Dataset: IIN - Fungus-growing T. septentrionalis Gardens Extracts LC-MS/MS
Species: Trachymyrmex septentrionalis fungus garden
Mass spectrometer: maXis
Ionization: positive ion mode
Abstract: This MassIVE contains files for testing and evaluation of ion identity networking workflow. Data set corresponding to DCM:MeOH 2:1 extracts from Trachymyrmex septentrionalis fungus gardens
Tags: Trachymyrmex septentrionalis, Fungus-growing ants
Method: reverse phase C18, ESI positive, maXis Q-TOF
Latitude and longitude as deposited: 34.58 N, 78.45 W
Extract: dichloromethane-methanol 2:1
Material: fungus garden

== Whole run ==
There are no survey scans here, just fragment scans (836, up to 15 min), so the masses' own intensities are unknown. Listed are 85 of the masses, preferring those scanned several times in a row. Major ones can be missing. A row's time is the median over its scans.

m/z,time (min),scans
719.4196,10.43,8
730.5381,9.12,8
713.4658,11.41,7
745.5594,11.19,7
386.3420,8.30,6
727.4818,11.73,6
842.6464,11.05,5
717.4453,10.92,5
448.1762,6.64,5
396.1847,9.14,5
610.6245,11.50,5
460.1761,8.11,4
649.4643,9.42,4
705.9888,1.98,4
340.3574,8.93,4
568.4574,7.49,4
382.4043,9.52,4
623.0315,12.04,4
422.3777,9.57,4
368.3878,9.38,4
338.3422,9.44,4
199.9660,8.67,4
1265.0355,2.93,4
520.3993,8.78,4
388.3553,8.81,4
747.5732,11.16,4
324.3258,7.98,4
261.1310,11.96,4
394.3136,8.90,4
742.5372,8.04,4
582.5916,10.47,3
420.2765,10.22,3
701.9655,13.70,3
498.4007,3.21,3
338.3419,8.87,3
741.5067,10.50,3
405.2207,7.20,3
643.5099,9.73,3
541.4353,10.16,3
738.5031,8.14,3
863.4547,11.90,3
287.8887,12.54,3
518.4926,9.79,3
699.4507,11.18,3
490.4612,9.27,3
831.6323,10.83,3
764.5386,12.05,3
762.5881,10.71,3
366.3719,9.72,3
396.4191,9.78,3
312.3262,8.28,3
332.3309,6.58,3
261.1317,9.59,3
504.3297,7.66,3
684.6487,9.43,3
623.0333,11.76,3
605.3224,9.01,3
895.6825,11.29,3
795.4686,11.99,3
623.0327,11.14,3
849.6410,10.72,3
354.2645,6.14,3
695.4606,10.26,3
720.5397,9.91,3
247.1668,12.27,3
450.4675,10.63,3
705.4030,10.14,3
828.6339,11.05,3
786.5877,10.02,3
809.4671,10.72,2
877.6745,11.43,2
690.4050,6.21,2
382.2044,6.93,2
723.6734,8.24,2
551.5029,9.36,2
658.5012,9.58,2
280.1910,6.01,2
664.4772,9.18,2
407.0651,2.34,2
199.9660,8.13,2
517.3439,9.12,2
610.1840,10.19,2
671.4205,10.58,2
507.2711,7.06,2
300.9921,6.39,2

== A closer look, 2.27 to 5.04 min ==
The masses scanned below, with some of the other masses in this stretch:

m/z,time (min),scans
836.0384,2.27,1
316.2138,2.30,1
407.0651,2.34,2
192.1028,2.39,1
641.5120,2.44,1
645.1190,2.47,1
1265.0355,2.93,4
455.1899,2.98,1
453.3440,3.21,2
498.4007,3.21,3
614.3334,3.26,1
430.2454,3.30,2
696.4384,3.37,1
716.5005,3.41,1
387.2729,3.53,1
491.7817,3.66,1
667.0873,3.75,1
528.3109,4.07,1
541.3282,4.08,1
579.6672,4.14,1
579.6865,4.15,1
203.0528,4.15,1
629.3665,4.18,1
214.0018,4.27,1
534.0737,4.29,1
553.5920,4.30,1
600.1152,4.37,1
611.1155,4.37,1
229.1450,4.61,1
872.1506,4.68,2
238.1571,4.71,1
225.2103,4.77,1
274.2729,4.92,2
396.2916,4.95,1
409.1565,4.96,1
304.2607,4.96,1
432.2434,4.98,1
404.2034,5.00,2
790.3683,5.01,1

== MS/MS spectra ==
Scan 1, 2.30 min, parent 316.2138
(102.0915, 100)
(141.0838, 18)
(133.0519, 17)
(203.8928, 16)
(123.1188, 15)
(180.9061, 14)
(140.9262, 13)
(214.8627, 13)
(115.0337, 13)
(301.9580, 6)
Ion formula probably C16H30NO5+. This scan alone may not settle the call.

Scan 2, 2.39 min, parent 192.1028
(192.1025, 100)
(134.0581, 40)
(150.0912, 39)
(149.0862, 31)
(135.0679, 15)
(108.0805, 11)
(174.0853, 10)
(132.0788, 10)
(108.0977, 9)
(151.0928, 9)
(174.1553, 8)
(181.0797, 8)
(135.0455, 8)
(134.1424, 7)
Losses from the precursor: C2H2O to 150.0912. Ion formula C11H14NO2+; adduct and structure open. This scan alone may not settle the call.

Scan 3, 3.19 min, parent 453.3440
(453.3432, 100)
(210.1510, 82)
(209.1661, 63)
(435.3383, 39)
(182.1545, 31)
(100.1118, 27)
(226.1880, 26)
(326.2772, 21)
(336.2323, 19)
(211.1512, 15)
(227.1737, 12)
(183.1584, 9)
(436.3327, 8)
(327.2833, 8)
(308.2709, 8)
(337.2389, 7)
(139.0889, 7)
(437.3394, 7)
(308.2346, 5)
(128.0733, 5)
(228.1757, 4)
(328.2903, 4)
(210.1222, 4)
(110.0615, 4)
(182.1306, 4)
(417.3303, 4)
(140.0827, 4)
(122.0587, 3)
Ion formula C24H45N4O4+; adduct and structure open.

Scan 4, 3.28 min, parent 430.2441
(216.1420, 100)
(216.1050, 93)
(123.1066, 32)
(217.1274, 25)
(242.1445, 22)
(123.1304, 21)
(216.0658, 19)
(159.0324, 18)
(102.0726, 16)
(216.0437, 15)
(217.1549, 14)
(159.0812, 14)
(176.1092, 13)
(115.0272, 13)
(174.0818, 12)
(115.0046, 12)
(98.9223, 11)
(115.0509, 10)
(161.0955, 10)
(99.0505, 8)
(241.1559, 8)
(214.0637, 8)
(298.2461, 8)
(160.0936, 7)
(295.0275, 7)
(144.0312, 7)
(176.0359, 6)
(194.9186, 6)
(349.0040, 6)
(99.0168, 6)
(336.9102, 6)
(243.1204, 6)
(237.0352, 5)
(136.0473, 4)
Ion formula C21H36NO8+; adduct and structure open. This scan alone may not settle the call. Much of the strong signal is not assigned to this ion.

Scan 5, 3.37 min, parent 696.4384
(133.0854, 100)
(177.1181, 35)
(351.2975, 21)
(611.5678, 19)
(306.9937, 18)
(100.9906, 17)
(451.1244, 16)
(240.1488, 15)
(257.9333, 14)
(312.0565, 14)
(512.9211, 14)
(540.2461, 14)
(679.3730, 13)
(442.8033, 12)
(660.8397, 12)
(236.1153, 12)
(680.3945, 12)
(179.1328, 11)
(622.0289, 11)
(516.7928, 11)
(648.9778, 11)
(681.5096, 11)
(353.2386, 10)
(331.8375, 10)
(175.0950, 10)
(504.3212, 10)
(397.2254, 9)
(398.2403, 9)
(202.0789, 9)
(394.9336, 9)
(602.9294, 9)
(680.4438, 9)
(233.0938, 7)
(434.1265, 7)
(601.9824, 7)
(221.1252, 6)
[M+NH4]+ of C30H62O16; best candidate, uncertain: HO-PEG15-OH, OCCOCCOCCOCCOCCOCCOCCOCCOCCOCCOCCOCCOCCOCCOCCO. Much of the strong signal is not assigned to this ion.

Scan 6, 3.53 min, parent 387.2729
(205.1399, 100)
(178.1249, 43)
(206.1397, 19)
Ion formula C20H36N4NaO2+; adduct and structure open. This scan alone may not settle the call. Much of the strong signal is not assigned to this ion.

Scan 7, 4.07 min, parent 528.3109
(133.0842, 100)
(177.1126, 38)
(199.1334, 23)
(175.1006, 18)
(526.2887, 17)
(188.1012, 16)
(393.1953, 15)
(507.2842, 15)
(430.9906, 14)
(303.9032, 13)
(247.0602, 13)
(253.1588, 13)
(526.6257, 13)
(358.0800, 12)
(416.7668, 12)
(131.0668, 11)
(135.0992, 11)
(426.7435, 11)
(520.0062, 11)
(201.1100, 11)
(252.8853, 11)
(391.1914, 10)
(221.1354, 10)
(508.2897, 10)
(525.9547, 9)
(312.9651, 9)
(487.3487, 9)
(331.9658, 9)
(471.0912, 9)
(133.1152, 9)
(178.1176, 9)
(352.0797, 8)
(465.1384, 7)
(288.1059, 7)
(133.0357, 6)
[M+H]+ of C22H45N3O11; best candidate, uncertain: [N-]=[N+]=NCCOCCOCCOCCOCCOCCOCCOCCOCCOCCOCCO.
Ranked candidates for C22H45N3O11 [M+H]+:
  [N-]=[N+]=NCCOCCOCCOCCOCCOCCOCCOCCOCCOCCOCCO, p=0.68
  not listed, p=0.32

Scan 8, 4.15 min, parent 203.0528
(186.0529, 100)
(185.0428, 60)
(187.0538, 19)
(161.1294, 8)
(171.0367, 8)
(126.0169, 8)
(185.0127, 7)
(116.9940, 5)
Losses from the precursor: H2O to 185.0428. Ion formula C12H11OS+; adduct and structure open. This scan alone may not settle the call. Much of the strong signal is not assigned to this ion.

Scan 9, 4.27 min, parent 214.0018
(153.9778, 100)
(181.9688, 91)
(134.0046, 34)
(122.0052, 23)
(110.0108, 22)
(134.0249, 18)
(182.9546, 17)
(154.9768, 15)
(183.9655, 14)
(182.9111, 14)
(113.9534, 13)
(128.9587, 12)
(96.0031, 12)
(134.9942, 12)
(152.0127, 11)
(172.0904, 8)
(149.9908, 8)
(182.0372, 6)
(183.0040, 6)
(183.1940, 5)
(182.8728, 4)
Reads as inorganic or metal-containing ion. This scan alone may not settle the call.

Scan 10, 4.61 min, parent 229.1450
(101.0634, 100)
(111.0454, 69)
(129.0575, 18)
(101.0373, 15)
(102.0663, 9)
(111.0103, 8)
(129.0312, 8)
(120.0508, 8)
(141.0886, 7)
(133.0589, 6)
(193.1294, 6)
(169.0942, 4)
Ion formula C12H21O4+; adduct and structure open. This scan alone may not settle the call. Much of the strong signal is not assigned to this ion.

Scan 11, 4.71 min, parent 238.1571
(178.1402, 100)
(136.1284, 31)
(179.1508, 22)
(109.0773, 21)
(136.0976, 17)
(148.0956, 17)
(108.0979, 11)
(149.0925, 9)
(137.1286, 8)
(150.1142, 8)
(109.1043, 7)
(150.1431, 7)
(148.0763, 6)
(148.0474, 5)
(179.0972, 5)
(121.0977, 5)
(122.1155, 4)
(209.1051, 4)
Fragments with one fitting formula: 109.0773 C6H9N2+. No formula scored well. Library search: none.

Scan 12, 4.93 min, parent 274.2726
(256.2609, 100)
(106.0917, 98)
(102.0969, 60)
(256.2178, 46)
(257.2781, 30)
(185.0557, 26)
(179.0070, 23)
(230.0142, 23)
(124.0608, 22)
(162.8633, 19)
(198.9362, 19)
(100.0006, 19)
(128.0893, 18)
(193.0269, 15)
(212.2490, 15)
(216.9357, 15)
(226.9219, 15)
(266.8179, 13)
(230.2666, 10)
Losses from the precursor: H2O to 256.2609. Ion formula C16H36NO2+; adduct and structure open. This scan alone may not settle the call.

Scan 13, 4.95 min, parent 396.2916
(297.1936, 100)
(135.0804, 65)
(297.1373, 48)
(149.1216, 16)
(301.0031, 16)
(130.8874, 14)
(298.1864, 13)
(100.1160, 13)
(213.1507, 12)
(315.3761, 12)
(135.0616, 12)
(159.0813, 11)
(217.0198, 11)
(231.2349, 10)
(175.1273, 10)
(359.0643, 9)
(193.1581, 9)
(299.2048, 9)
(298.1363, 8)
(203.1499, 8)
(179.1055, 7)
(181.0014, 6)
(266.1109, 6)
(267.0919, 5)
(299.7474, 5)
Ion formula probably C26H38NO2+. This scan alone may not settle the call. Much of the strong signal is not assigned to this ion.

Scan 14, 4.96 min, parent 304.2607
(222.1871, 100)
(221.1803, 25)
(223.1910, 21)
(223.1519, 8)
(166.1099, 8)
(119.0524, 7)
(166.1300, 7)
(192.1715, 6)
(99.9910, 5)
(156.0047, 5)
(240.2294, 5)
Ion formula probably C20H34NO+. This scan alone may not settle the call.

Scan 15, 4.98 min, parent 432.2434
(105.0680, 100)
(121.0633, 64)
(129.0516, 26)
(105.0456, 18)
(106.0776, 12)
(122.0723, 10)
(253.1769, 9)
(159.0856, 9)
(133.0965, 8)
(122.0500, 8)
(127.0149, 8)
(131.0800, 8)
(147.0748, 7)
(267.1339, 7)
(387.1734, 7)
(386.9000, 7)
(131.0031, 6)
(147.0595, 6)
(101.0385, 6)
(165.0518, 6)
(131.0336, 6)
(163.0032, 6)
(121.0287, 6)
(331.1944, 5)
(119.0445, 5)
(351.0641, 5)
Fragments with one fitting formula: 133.0965 C5H13N2O2+, 101.0385 C8H5+. No formula scored well. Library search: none.

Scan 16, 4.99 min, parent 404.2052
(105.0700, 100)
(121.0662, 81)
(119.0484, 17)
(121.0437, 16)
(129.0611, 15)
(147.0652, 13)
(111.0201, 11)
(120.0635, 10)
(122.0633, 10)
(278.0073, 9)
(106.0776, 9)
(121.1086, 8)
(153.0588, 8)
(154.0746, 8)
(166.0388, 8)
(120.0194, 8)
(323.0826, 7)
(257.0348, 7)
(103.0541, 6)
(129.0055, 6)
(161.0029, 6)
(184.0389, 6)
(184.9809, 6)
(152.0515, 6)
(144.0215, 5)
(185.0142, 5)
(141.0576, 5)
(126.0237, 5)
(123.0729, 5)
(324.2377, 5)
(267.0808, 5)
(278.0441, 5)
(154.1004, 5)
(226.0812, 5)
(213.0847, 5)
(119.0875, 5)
Ion formula C22H30NO6+; adduct and structure open. This scan alone may not settle the call.

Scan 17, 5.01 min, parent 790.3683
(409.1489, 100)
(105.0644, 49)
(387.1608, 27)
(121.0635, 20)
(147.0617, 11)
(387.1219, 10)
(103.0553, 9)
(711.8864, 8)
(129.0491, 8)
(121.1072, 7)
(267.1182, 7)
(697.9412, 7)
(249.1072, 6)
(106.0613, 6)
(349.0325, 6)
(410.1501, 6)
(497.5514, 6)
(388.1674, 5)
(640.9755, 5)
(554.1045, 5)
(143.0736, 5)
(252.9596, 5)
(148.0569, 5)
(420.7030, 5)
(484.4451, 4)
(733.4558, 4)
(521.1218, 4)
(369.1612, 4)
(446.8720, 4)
Fragments with one fitting formula: 105.0644 C3H9N2O2+, 103.0553 C8H7+. No formula scored well. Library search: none.

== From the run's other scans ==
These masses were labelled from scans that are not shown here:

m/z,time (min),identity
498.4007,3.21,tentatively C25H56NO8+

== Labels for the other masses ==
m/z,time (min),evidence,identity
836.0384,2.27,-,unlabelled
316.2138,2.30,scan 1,tentatively C16H30NO5+
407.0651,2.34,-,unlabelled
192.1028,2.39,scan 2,probably C11H14NO2+
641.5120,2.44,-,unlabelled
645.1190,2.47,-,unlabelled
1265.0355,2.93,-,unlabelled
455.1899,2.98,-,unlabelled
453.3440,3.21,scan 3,probably C24H45N4O4+
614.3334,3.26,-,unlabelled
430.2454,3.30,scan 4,probably C21H36NO8+ (the spectrum may be mixed)
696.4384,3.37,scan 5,"tentatively HO-PEG15-OH, C30H62O16 [M+NH4]+ (the spectrum may be mixed), usually a lab contaminant"
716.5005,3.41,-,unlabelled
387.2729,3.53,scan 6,probably C20H36N4NaO2+ (the spectrum may be mixed)
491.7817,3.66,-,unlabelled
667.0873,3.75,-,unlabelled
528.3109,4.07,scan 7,"tentatively [N-]=[N+]=NCCOCCOCCOCCOCCOCCOCCOCCOCCOCCOCCO, C22H45N3O11 [M+H]+, usually a lab contaminant"
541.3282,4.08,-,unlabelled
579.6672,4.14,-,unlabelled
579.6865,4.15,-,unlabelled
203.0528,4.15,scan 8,probably C12H11OS+ (the spectrum may be mixed)
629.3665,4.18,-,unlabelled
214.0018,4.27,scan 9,probably an inorganic or metal-containing ion
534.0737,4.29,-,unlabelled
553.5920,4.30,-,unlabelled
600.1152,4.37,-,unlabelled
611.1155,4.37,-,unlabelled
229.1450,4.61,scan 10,probably C12H21O4+ (the spectrum may be mixed)
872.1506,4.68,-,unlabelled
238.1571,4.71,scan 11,unlabelled
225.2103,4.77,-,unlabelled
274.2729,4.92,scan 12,probably C16H36NO2+
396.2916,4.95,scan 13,tentatively C26H38NO2+ (the spectrum may be mixed)
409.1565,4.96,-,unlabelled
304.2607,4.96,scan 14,tentatively C20H34NO+
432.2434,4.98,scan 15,unlabelled
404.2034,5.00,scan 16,probably C22H30NO6+
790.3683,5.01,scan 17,unlabelled